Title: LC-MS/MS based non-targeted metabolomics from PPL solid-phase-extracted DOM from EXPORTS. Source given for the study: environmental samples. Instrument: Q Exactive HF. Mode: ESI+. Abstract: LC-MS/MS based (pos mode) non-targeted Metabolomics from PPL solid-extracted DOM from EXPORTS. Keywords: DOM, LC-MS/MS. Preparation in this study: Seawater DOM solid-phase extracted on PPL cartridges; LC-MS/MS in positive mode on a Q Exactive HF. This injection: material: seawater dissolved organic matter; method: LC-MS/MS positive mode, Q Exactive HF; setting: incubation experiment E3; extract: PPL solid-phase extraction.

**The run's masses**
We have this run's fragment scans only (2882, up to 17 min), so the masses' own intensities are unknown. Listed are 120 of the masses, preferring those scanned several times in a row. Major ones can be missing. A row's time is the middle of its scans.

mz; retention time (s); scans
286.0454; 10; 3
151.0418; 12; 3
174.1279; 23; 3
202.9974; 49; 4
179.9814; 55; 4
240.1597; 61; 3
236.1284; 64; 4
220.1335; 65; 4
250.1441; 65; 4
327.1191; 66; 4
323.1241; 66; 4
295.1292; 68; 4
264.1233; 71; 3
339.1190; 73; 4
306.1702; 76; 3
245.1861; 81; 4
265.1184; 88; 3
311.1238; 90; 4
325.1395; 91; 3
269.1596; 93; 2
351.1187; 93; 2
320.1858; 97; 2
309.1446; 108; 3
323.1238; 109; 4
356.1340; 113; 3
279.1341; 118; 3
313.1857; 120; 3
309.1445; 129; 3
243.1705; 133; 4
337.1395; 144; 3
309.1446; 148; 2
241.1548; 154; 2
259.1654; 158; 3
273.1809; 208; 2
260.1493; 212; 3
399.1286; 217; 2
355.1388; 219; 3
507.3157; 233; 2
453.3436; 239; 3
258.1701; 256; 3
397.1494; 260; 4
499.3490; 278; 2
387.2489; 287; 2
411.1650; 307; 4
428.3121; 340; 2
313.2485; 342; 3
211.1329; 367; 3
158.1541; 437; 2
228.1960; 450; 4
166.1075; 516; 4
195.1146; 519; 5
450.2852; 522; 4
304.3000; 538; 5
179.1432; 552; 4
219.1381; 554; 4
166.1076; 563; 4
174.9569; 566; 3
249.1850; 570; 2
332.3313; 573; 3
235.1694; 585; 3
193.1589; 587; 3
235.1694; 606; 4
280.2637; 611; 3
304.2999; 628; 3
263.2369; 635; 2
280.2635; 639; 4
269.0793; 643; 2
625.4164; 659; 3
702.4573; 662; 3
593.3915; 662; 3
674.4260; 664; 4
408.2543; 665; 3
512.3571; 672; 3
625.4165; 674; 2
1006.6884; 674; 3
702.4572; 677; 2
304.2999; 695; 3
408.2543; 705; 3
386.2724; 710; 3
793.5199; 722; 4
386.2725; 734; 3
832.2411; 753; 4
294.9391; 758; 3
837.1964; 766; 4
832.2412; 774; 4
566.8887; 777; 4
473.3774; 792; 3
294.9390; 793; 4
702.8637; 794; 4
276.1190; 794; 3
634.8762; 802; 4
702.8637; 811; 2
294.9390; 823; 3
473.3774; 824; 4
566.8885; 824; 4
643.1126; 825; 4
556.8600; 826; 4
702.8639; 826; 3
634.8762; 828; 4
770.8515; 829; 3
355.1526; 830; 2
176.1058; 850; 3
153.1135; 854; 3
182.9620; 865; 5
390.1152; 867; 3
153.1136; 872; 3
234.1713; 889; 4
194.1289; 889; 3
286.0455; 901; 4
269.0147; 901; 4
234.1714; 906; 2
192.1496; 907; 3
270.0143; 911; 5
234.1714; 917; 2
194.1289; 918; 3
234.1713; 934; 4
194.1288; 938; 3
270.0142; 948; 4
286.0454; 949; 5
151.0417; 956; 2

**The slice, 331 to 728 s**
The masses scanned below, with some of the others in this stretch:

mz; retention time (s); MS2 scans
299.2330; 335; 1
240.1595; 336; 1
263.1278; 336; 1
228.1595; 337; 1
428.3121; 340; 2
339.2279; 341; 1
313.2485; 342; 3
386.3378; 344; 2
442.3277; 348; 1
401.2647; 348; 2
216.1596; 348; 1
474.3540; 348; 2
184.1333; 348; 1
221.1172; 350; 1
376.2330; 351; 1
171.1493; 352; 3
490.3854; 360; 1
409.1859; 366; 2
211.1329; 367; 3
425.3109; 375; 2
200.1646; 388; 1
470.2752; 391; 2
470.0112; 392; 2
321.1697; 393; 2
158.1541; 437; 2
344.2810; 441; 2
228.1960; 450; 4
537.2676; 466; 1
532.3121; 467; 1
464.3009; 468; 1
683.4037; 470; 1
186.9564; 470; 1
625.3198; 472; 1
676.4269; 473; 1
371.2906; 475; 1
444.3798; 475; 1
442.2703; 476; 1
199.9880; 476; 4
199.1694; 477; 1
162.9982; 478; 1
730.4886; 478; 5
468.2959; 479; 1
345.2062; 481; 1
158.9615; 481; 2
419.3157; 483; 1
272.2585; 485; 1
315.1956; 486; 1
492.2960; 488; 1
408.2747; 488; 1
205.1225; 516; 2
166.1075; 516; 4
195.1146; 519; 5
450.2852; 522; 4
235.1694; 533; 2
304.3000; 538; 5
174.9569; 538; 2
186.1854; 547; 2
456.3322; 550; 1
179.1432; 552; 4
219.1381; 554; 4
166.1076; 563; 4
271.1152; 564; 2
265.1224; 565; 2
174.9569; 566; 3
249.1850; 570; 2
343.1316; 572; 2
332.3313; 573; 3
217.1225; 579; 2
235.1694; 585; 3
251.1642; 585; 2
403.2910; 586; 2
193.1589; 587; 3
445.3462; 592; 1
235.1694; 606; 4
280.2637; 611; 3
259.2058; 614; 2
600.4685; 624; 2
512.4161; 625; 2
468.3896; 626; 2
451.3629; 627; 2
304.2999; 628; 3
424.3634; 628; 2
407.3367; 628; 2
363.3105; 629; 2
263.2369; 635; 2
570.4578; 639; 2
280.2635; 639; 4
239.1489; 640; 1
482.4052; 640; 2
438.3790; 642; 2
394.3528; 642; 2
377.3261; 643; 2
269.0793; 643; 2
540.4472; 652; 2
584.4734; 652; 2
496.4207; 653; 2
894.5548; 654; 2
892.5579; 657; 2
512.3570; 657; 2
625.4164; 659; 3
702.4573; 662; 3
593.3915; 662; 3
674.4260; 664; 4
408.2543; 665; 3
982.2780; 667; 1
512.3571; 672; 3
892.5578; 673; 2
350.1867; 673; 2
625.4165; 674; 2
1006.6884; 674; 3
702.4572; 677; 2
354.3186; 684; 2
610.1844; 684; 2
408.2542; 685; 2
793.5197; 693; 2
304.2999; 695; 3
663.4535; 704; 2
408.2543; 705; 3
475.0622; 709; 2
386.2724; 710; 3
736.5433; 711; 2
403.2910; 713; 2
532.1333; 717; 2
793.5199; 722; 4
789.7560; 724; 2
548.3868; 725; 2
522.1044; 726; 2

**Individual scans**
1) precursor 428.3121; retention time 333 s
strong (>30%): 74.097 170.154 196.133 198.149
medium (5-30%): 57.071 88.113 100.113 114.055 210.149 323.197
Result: C22H42N3O5+; most likely C22H41N3O5 as [M+H]+. No structure assigned. (p = 0.97). Class: Fatty Acyls.
Annotated peaks:
  210.149 = C12H20NO2+
  198.149 = C11H20NO2+
  196.133 = C11H18NO2+
  170.154 = C10H20NO+
  114.055 = C5H8NO2+
  100.113 = C6H14N+
  88.113 = C5H14N+
  74.097 = C4H12N+
  57.071 = C4H9+

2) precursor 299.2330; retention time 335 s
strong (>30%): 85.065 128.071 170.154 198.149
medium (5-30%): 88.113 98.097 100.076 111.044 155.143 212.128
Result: Ion formula C16H31N2O3+; adduct and structure open. (p = 0.97).
Annotated peaks:
  212.128 = C11H18NO3+ loss of C5H13N
  198.149 = C11H20NO2+ loss of C5H11NO
  170.154 = C10H20NO+ loss of C6H11NO2
  155.143 = C10H19O+ loss of C6H12N2O2
  128.071 = C6H10NO2+ loss of C10H21NO
  111.044 = C6H7O2+ loss of C10H24N2O
  100.076 = C5H10NO+ loss of C11H21NO2
  98.097 = C6H12N+
  88.113 = C5H14N+
  85.065 = C5H9O+

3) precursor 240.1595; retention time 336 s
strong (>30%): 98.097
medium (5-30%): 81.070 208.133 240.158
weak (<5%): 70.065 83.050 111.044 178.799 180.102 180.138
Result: Ion formula C13H22NO3+; adduct and structure open. (p = 1.00).
Annotated peaks:
  240.158 = C13H22NO3+ (precursor)
  208.133 = C12H18NO2+ loss of CH4O
  180.138 = C11H18NO+ loss of C2H4O2
  180.102 = C10H14NO2+ loss of C3H8O
  98.097 = C6H12N+ loss of C7H10O3
  81.070 = C6H9+ loss of C7H13NO3
  70.065 = C4H8N+ loss of C9H14O3

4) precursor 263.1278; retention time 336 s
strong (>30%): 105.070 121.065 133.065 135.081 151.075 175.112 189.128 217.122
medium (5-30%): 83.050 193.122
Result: Ion formula C15H19O4+; adduct and structure open. (p = 1.00).
Annotated peaks:
  217.122 = C14H17O2+ loss of CH2O2
  193.122 = C12H17O2+ loss of C3H2O2
  189.128 = C13H17O+ loss of C2H2O3
  175.112 = C12H15O+ loss of C3H4O3
  151.075 = C9H11O2+ loss of C6H8O2
  135.081 = C9H11O+ loss of C6H8O3
  133.065 = C9H9O+ loss of C6H10O3
  121.065 = C8H9O+ loss of C7H10O3
  105.070 = C8H9+ loss of C7H10O4
  83.050 = C5H7O+ loss of C10H12O3

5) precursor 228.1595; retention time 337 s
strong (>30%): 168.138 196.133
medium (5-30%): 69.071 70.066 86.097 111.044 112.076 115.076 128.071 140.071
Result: Ion formula C12H22NO3+; adduct and structure open. (p = 1.00). Class: Fatty Acyls.
Annotated peaks:
  196.133 = C11H18NO2+ loss of CH4O
  168.138 = C10H18NO+ loss of C2H4O2
  140.071 = C7H10NO2+ loss of C5H12O
  128.071 = C6H10NO2+ loss of C6H12O
  115.076 = C6H11O2+ loss of C6H11NO
  112.076 = C6H10NO+ loss of C6H12O2
  111.044 = C6H7O2+ loss of C6H15NO
  86.097 = C5H12N+ loss of C7H10O3
  70.066 = C4H8N+ loss of C8H14O3
  69.071 = C5H9+ loss of C7H13NO3

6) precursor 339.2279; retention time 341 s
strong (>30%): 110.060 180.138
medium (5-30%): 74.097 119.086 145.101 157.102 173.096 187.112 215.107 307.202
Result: Ion formula C18H31N2O4+; adduct and structure open. This ion alone may not settle the call. (p = 0.92).
Annotated peaks:
  307.202 = C17H27N2O3+ loss of CH4O
  180.138 = C11H18NO+ loss of C7H13NO3
  173.096 = C12H13O+
  157.102 = C12H13+
  145.101 = C11H13+ loss of C7H18N2O4
  119.086 = C9H11+
  110.060 = C6H8NO+
  74.097 = C4H12N+

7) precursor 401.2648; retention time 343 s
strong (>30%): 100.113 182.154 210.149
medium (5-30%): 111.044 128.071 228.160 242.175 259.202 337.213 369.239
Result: C20H37N2O6+; most likely C20H36N2O6 as [M+H]+. No structure assigned. (p = 1.00). Class: Fatty Acyls.
Chance of each structure for C20H36N2O6 [M+H]+:
  COC(=O)CCCCC(=O)NCCCCCCNC(=O)CCCCC(=O)OC: 0.24
  O=C(O)CCCCCC(=O)NCCCCCCNC(=O)CCCCCC(=O)O: 0.03
  none of these: 0.73
Annotated peaks:
  337.213 = C18H29N2O4+
  242.175 = C13H24NO3+ loss of C7H13NO3
  228.160 = C12H22NO3+ loss of C8H15NO3
  210.149 = C12H20NO2+ loss of C8H17NO4
  182.154 = C11H20NO+
  128.071 = C6H10NO2+
  111.044 = C6H7O2+
  100.113 = C6H14N+

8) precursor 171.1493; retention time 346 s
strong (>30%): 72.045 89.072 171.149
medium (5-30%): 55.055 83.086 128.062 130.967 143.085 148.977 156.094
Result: [M+H]+ of C9H18N2O; best candidate, uncertain: 3-Cyclohexyl-1,1-dimethylurea, CN(C)C(=O)NC1CCCCC1. (p = 0.55).
Chance of each structure for C9H18N2O [M+H]+:
  3-Cyclohexyl-1,1-dimethylurea, CN(C)C(=O)NC1CCCCC1: 0.55
  none of these: 0.45
Annotated peaks:
  171.149 = C9H19N2O+ (precursor)
  89.072 = C3H9N2O+ loss of C6H10
  83.086 = C6H11+ loss of C3H8N2O
  72.045 = C3H6NO+ loss of C6H13N
  55.055 = C4H7+ loss of C5H12N2O

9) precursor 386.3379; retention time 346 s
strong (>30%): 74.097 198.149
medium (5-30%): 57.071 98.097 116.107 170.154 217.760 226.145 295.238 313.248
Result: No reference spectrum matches. Ranked ion formulas (unconfirmed): C21H44N3O3+ 0.58. The first would be C21H43N3O3 as [M+H]+. Under C21H44N3O3+: assigned ions: 198.149 C11H20NO2+, 170.154 C10H20NO+, 116.107 C6H14NO+, 98.097 C6H12N+, 74.097 C4H12N+, 57.071 C4H9+.

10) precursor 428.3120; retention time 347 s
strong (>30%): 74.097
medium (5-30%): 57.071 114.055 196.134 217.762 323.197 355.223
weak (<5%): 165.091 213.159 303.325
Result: Tentative composition C22H42N3O5+. This ion alone may not settle the call. (p = 0.72).
Annotated peaks:
  196.134 = C11H18NO2+
  114.055 = C5H8NO2+
  74.097 = C4H12N+
  57.071 = C4H9+

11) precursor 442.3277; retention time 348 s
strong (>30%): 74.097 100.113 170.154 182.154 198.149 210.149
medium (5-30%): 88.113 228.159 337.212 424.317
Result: C23H44N3O5+; most likely C23H43N3O5 as [M+H]+. No structure assigned. (p = 0.97).
Annotated peaks:
  228.159 = C12H22NO3+
  210.149 = C12H20NO2+
  198.149 = C11H20NO2+
  182.154 = C11H20NO+
  170.154 = C10H20NO+
  100.113 = C6H14N+
  88.113 = C5H14N+
  74.097 = C4H12N+

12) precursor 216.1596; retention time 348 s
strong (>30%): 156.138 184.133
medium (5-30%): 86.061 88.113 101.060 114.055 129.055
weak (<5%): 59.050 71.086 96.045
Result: C11H22NO3+; most likely C11H21NO3 as [M+H]+. No structure assigned. (p = 1.00). Class: Fatty Acyls.
Annotated peaks:
  184.133 = C10H18NO2+ loss of CH4O
  156.138 = C9H18NO+ loss of C2H4O2
  129.055 = C6H9O3+ loss of C5H13N
  114.055 = C5H8NO2+ loss of C6H14O
  101.060 = C5H9O2+ loss of C6H13NO
  88.113 = C5H14N+ loss of C6H8O3
  86.061 = C4H8NO+ loss of C7H14O2
  71.086 = C5H11+ loss of C6H11NO3
  59.050 = C3H7O+ loss of C8H15NO2

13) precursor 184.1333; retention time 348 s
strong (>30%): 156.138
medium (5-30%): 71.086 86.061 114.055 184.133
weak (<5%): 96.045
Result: Ion formula C10H18NO2+; adduct and structure open. (p = 1.00).
Annotated peaks:
  184.133 = C10H18NO2+ (precursor)
  156.138 = C9H18NO+ loss of CO
  114.055 = C5H8NO2+ loss of C5H10
  86.061 = C4H8NO+ loss of C6H10O
  71.086 = C5H11+ loss of C5H7NO2

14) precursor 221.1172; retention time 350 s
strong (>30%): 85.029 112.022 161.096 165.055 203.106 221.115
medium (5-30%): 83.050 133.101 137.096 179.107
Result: Ion formula C13H17O3+; adduct and structure open. (p = 1.00).
Chance of each structure for C13H16O3 [M+H]+:
  CC(=O)C=CC12OC1(C)C=CC(=O)C2(C)C: 0.18
  none of these: 0.82
Annotated peaks:
  203.106 = C13H15O2+ loss of H2O
  179.107 = C11H15O2+ loss of C2H2O
  165.055 = C9H9O3+ loss of C4H8
  161.096 = C11H13O+ loss of C2H4O2
  137.096 = C9H13O+ loss of C4H4O2
  133.101 = C10H13+ loss of C3H4O3
  85.029 = C4H5O2+ loss of C9H12O
  83.050 = C5H7O+ loss of C8H10O2

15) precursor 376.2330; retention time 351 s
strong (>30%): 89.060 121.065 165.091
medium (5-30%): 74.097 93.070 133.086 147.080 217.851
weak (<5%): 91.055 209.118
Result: Ion formula C18H34NO7+; adduct and structure open. (p = 1.00). Class: Phenol ethers.
Annotated peaks:
  165.091 = C10H13O2+
  147.080 = C10H11O+
  133.086 = C6H13O3+
  121.065 = C8H9O+
  93.070 = C7H9+
  91.055 = C7H7+
  89.060 = C4H9O2+

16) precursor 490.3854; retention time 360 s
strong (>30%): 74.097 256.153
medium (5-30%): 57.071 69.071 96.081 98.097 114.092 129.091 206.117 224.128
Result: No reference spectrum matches. Formula: undetermined. Fragments with one fitting formula: 114.092 C6H12NO+, 98.097 C6H12N+, 96.081 C6H10N+, 74.097 C4H12N+.

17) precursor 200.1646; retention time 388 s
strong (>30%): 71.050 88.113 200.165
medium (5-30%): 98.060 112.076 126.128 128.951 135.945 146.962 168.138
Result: C11H22NO2+; most likely C11H21NO2 as [M+H]+. No structure assigned. (p = 0.90).
Annotated peaks:
  200.165 = C11H22NO2+ (precursor)
  168.138 = C10H18NO+ loss of CH4O
  126.128 = C8H16N+ loss of C3H6O2
  112.076 = C6H10NO+ loss of C5H12O
  98.060 = C5H8NO+ loss of C6H14O
  88.113 = C5H14N+ loss of C6H8O2
  71.050 = C4H7O+ loss of C7H15NO

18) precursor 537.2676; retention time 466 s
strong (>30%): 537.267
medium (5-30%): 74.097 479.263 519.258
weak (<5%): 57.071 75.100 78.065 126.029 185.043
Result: C26H42NaO10+; most likely C26H42O10 as [M+Na]+. No structure assigned. This ion alone may not settle the call. (p = 0.83).
Annotated peaks:
  537.267 = C26H42NaO10+ (precursor)
  519.258 = C26H40NaO9+ loss of H2O
  479.263 = C24H40NaO8+ loss of C2H2O2
  185.043 = C6H10NaO5+
  57.071 = C4H9+

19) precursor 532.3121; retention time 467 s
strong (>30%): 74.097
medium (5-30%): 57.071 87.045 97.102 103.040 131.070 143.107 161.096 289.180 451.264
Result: Elutes with scan 18, and together they fit one molecule, C26H42O10, as [M+Na]+ there and [M+NH4]+ here. So this ion is probably C26H46NO10+.
Annotated peaks:
  289.180 = C18H25O3+
  161.096 = C11H13O+
  143.107 = C8H15O2+
  131.070 = C6H11O3+
  103.040 = C4H7O3+
  97.102 = C7H13+
  87.045 = C4H7O2+
  57.071 = C4H9+

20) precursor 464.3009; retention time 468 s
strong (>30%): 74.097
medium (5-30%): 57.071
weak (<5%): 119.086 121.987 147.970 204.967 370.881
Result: Tentative composition C26H42NO6+. (p = 0.66).
Annotated peaks:
  74.097 = C4H12N+
  57.071 = C4H9+

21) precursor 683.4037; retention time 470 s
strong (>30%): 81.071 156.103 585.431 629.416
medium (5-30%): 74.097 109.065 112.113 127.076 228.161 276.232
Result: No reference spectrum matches. Formula: undetermined. Fragments with one fitting formula: 156.103 C8H14NO2+, 127.076 C7H11O2+, 112.113 C7H14N+, 109.065 C7H9O+, 81.071 C6H9+, 74.097 C4H12N+.

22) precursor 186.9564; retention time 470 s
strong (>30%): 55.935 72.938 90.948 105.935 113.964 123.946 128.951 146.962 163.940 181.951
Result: Reads as inorganic or metal-containing ion. (p = 0.80)

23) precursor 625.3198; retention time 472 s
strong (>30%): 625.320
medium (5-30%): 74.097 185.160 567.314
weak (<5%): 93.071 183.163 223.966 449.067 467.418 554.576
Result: Ion formula C30H50NaO12+; adduct and structure open. This ion alone may not settle the call.

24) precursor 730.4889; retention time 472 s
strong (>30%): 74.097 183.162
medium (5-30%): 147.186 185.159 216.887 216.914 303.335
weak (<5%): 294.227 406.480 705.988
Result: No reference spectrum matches. Ranked ion formulas (unconfirmed): C42H68NO9+ 0.19. Fragments with one fitting formula: 74.097 C4H12N+.

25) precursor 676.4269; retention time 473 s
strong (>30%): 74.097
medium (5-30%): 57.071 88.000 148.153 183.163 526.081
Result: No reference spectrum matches. Ranked ion formulas (unconfirmed): C34H62NO12+ 0.21. Fragments with one fitting formula: 74.097 C4H12N+.

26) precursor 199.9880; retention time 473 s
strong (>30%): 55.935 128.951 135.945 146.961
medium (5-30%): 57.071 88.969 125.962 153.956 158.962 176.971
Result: Reads as inorganic or metal-containing ion. (p = 0.80)

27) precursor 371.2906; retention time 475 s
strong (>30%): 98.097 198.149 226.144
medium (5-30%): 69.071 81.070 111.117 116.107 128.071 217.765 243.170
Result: Tentative composition C20H39N2O4+. (p = 0.69).
Annotated peaks:
  226.144 = C12H20NO3+ loss of C8H19NO
  198.149 = C11H20NO2+ loss of C9H19NO2
  128.071 = C6H10NO2+
  116.107 = C6H14NO+
  111.117 = C8H15+
  98.097 = C6H12N+
  81.070 = C6H9+
  69.071 = C5H9+

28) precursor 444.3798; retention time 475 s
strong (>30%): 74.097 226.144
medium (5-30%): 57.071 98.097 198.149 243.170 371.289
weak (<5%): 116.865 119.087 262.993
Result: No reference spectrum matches. Ranked ion formulas (unconfirmed): C24H50N3O4+ 0.70. The first would be C24H49N3O4 as [M+H]+. Under C24H50N3O4+: fragment formulas: 243.170 C12H23N2O3+, 226.144 C12H20NO3+, 198.149 C11H20NO2+, 119.087 C9H11+, 98.097 C6H12N+, 74.097 C4H12N+, 57.071 C4H9+.

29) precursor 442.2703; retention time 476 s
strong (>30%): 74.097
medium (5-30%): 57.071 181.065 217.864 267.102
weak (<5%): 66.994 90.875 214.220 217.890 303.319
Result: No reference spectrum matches. Ranked ion formulas (unconfirmed): C25H36N3O4+ 0.66. The first would be C25H35N3O4 as [M+H]+. Under C25H36N3O4+: peaks explained: 267.102 C17H15O3+, 181.065 C13H9O+, 74.097 C4H12N+, 57.071 C4H9+.

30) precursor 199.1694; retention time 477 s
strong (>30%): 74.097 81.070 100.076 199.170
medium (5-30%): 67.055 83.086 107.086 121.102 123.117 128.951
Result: Ion formula C12H23O2+; adduct and structure open. (p = 1.00).
Annotated peaks:
  199.170 = C12H23O2+ (precursor)
  123.117 = C9H15+ loss of C3H8O2
  121.102 = C9H13+
  107.086 = C8H11+
  83.086 = C6H11+ loss of C6H12O2
  81.070 = C6H9+ loss of C6H14O2
  67.055 = C5H7+ loss of C7H16O2

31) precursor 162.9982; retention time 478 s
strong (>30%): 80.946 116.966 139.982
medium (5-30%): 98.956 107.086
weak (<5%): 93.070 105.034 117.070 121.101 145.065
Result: Reads as inorganic or metal-containing ion. This scan alone may not settle the call. (p = 0.78)

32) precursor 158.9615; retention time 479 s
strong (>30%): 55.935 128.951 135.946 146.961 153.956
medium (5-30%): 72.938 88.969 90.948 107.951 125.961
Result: Reads as salt cluster ion. (p = 0.80)

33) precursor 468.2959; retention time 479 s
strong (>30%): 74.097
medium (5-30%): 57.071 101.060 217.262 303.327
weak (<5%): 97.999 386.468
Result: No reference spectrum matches. Ranked ion formulas (unconfirmed): C25H42NO7+ 0.40. Fragments with one fitting formula: 101.060 C5H9O2+, 74.097 C4H12N+.

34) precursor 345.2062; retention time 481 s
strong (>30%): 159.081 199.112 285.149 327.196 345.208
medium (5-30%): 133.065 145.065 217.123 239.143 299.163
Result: C21H29O4+; most likely C21H28O4 as [M+H]+. No structure assigned. (p = 0.72).
Chance of each structure for C21H28O4 [M+H]+:
  Methyl 15-hydroxy-7-oxodehydroabietate, COC(=O)C1(C)CCCC2(C)c3ccc(C(C)(C)O)cc3C(=O)CC12: 0.08
  CC(C)c1cc2c(cc1C(=O)O)C1(C)CCCC(C)(C(=O)O)C1CC2: 0.07
  CC12CCC3c4ccc(O)cc4CCC3C1C(CCC(=O)O)CC2O: 0.04
  CCC(C)(O)c1ccc2c(c1)C(=O)CC1C(C)(C(=O)O)CCCC21C (in silico): 0.03
  none of these: 0.78
Annotated peaks:
  345.208 = C21H29O4+ (precursor)
  327.196 = C21H27O3+ loss of H2O
  285.149 = C18H21O3+ loss of C3H8O
  239.143 = C17H19O+ loss of C4H10O3
  217.123 = C14H17O2+ loss of C7H12O2
  199.112 = C14H15O+ loss of C7H14O3
  159.081 = C11H11O+ loss of C10H18O3
  145.065 = C10H9O+
  133.065 = C9H9O+

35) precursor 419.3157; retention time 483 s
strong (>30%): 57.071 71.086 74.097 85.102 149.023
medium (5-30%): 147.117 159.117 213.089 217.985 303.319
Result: Tentatively Diisononyl phthalate, CC(C)CCCCCCOC(=O)c1ccccc1C(=O)OCCCCCCC(C)C or a related isomer (C26H42O4, [M+H]+). (p = 0.58). Class: Benzene and substituted derivatives.
Annotated peaks:
  159.117 = C12H15+
  149.023 = C8H5O3+
  147.117 = C11H15+
  85.102 = C6H13+
  71.086 = C5H11+
  57.071 = C4H9+

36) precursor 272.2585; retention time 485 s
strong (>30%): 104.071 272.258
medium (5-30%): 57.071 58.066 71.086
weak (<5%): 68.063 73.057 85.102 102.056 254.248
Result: [M+H]+ of C16H33NO2; probably 2-(Dodecyldimethylammonio)acetate, CCCCCCCCCCCC[N+](C)(C)CC(=O)[O-] or a near isomer. (p = 0.82). Class: Carboxylic acids and derivatives.
Annotated peaks:
  272.258 = C16H34NO2+ (precursor)
  104.071 = C4H10NO2+ loss of C12H24
  85.102 = C6H13+ loss of C10H21NO2
  71.086 = C5H11+
  58.066 = C3H8N+
  57.071 = C4H9+

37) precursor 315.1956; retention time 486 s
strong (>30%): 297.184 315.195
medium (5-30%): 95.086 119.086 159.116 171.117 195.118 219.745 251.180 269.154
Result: Ion formula C20H27O3+; adduct and structure open. (p = 1.00).
Annotated peaks:
  315.195 = C20H27O3+ (precursor)
  269.154 = C18H21O2+ loss of C2H6O
  251.180 = C19H23+ loss of CH2O2 + H2O
  195.118 = C15H15+ loss of C5H12O3
  171.117 = C13H15+ loss of C7H12O3
  159.116 = C12H15+ loss of C8H12O3
  119.086 = C9H11+ loss of C11H16O3
  95.086 = C7H11+

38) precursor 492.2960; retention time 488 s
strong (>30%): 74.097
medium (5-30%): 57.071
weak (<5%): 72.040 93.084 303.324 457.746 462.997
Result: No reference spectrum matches. Ranked ion formulas (unconfirmed): C27H42NO7+ 0.28. Fragments with one fitting formula: 74.097 C4H12N+.

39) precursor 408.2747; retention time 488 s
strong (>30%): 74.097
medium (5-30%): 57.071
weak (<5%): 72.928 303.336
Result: Ion formula C23H38NO5+; adduct and structure open. This scan alone may not settle the call. (p = 0.91).
Chance of each structure for C23H34O5 [M+NH4]+:
  Mevastatin, CCC(C)C(=O)OC1CCC=C2C=CC(C)C(CCC3CC(O)CC(=O)O3)C21: 0.14
  none of these: 0.86
Annotated peaks:
  74.097 = C4H12N+
  57.071 = C4H9+

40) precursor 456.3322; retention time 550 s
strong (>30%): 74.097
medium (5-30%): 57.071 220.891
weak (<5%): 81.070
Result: Tentative composition C25H46NO6+. (p = 0.71).
Annotated peaks:
  81.070 = C6H9+
  74.097 = C4H12N+
  57.071 = C4H9+

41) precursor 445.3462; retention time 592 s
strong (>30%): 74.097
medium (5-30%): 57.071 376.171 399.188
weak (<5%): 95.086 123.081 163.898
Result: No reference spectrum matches. Ranked ion formulas (unconfirmed): C24H49N2O3S+ 0.18. Fragments with one fitting formula: 74.097 C4H12N+.

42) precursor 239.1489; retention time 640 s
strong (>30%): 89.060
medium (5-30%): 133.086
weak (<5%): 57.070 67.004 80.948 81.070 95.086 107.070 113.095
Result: [M+H]+ of C10H22O6, probably pentaethylene glycol, OCCOCCOCCOCCOCCO. (p = 0.89). Class: Organooxygen compounds.
Chance of each structure for C10H22O6 [M+H]+:
  pentaethylene glycol, OCCOCCOCCOCCOCCO: 0.89
  none of these: 0.11
Annotated peaks:
  133.086 = C6H13O3+ loss of C4H10O3
  95.086 = C7H11+
  89.060 = C4H9O2+ loss of C6H14O4

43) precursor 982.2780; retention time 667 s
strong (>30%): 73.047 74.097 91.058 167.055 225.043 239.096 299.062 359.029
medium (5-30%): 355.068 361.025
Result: Reads as siloxane background ion. (p = 0.95)

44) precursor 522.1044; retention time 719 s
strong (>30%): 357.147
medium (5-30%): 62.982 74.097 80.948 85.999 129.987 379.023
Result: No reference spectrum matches. Ranked ion formulas (unconfirmed): C24H22ClN3NaO7+ 0.13. Fragments with one fitting formula: 74.097 C4H12N+.

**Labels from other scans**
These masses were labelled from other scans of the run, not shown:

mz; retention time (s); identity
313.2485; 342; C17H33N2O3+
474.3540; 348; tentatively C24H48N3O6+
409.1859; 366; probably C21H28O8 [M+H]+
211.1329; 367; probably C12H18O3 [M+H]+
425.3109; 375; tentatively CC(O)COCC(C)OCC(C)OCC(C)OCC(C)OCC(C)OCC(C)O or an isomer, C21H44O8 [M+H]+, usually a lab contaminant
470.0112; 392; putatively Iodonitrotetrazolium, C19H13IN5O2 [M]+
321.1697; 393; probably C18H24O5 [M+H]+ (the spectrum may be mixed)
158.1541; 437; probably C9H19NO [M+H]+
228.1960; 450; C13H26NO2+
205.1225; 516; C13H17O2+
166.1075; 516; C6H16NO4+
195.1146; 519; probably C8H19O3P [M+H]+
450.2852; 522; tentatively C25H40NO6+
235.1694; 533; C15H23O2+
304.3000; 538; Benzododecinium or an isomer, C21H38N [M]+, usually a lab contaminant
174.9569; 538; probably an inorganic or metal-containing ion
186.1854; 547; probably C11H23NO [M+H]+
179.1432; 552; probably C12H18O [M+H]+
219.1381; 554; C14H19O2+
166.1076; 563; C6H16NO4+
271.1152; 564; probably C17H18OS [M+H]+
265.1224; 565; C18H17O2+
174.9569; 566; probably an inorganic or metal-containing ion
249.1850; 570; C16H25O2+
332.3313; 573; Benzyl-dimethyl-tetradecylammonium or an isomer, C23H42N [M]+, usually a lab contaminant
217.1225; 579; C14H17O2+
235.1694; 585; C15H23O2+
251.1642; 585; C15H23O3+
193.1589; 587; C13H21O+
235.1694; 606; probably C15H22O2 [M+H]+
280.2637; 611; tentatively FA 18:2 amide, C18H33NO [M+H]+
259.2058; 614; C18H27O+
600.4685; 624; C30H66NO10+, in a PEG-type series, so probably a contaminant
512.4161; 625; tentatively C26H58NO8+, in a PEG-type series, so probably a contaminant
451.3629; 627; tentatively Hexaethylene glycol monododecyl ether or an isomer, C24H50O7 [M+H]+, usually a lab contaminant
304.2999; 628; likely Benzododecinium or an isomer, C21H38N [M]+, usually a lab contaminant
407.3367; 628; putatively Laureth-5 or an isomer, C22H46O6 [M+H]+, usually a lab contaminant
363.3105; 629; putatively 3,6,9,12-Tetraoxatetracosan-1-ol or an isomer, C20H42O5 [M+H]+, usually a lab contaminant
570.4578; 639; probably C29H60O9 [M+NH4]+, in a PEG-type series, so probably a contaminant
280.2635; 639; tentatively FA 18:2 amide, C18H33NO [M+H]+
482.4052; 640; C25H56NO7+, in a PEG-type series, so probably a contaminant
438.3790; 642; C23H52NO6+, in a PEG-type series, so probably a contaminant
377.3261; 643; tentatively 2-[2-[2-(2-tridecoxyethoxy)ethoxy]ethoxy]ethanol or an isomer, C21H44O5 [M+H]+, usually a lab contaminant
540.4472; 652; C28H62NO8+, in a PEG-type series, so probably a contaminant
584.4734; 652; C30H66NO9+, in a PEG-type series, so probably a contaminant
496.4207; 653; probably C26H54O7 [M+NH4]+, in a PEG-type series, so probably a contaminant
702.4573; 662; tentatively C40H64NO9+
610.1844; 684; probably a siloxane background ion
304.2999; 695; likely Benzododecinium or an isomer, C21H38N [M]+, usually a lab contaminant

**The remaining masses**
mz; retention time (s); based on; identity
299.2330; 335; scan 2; C16H31N2O3+
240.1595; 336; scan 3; C13H22NO3+
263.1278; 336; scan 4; C15H19O4+
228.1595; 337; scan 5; C12H22NO3+
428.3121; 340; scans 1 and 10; probably C22H41N3O5 [M+H]+
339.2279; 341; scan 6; probably C18H31N2O4+
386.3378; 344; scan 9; unknown
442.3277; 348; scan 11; probably C23H43N3O5 [M+H]+
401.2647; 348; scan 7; probably C20H36N2O6 [M+H]+
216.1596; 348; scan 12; probably C11H21NO3 [M+H]+
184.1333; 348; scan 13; C10H18NO2+
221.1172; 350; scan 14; C13H17O3+
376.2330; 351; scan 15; C18H34NO7+, in a PEG-type series, so probably a contaminant
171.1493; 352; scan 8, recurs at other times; tentatively 3-Cyclohexyl-1,1-dimethylurea, C9H18N2O [M+H]+ (perhaps background, or a peak's tail)
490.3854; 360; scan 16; unknown
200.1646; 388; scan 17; probably C11H21NO2 [M+H]+
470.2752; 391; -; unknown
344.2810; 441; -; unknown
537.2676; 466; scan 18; probably C26H42O10 [M+Na]+
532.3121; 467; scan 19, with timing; probably [M+NH4]+ of the molecule that gives 537.2676 (C26H42O10)
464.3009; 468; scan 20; tentatively C26H42NO6+
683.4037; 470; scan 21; unknown
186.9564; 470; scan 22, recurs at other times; probably an inorganic or metal-containing ion (perhaps background, or a peak's tail)
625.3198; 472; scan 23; probably C30H50NaO12+
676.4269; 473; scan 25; unknown
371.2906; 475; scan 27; tentatively C20H39N2O4+
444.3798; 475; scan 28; unknown
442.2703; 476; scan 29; unknown
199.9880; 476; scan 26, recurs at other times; probably an inorganic or metal-containing ion (perhaps background, or a peak's tail)
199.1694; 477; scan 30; C12H23O2+
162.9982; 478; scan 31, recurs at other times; probably an inorganic or metal-containing ion (perhaps background, or a peak's tail)
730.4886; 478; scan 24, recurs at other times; unknown (perhaps background, or a peak's tail)
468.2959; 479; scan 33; unknown
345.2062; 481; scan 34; probably C21H28O4 [M+H]+
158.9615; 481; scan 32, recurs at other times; probably a salt cluster ion (perhaps background, or a peak's tail)
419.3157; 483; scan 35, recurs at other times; tentatively Diisononyl phthalate or an isomer, C26H42O4 [M+H]+, usually a lab contaminant (perhaps background, or a peak's tail)
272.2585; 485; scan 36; likely 2-(Dodecyldimethylammonio)acetate or an isomer, C16H33NO2 [M+H]+, usually a lab contaminant
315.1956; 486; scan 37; C20H27O3+
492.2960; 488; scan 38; unknown
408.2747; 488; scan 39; probably C23H38NO5+
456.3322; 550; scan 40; tentatively C25H46NO6+
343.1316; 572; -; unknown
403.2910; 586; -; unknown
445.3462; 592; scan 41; unknown
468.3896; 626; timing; probably [M+NH4]+ of the molecule that gives 451.3629 (tentatively Hexaethylene glycol monododecyl ether or an isomer), usually a lab contaminant
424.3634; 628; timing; probably [M+NH4]+ of the molecule that gives 407.3367 (putatively Laureth-5 or an isomer), usually a lab contaminant
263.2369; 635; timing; probably [M+H-NH3]+ of the molecule that gives 280.2635 (tentatively FA 18:2 amide)
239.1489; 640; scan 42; likely pentaethylene glycol, C10H22O6 [M+H]+, usually a lab contaminant
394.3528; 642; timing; probably [M+NH4]+ of the molecule that gives 377.3261 (C21H44O5), usually a lab contaminant
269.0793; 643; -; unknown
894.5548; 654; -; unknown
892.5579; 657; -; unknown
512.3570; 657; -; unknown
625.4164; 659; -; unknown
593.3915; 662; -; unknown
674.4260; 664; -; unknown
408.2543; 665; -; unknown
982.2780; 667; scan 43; probably a siloxane background ion
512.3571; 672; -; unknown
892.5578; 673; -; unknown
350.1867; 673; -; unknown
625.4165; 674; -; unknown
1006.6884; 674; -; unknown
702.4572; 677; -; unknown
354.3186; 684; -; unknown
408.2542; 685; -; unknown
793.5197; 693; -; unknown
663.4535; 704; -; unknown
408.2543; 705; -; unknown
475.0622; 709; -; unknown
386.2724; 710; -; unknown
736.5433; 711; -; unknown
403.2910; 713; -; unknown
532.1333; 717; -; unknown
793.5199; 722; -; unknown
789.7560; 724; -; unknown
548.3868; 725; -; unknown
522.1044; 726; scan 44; unknown

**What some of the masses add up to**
- At 466 s, 2 masses probably come from one molecule, C26H42O10: 537.2676 [M+Na]+ and 532.3121 [M+NH4]+.
- At 627 s, 2 masses probably come from one molecule, tentatively Hexaethylene glycol monododecyl ether or an isomer (C24H50O7), usually a lab contaminant: 451.3629 [M+H]+ and 468.3896 [M+NH4]+.
- At 628 s, 2 masses probably come from one molecule, putatively Laureth-5 or an isomer (C22H46O6), usually a lab contaminant: 407.3367 [M+H]+ and 424.3634 [M+NH4]+.
- At 639 s, 2 masses probably come from one molecule, tentatively FA 18:2 amide (C18H33NO): 280.2635 [M+H]+ and 263.2369 [M+H-NH3]+.
- At 643 s, 2 masses probably come from one molecule, tentatively 2-[2-[2-(2-tridecoxyethoxy)ethoxy]ethoxy]ethanol or an isomer (C21H44O5), usually a lab contaminant: 377.3261 [M+H]+ and 394.3528 [M+NH4]+.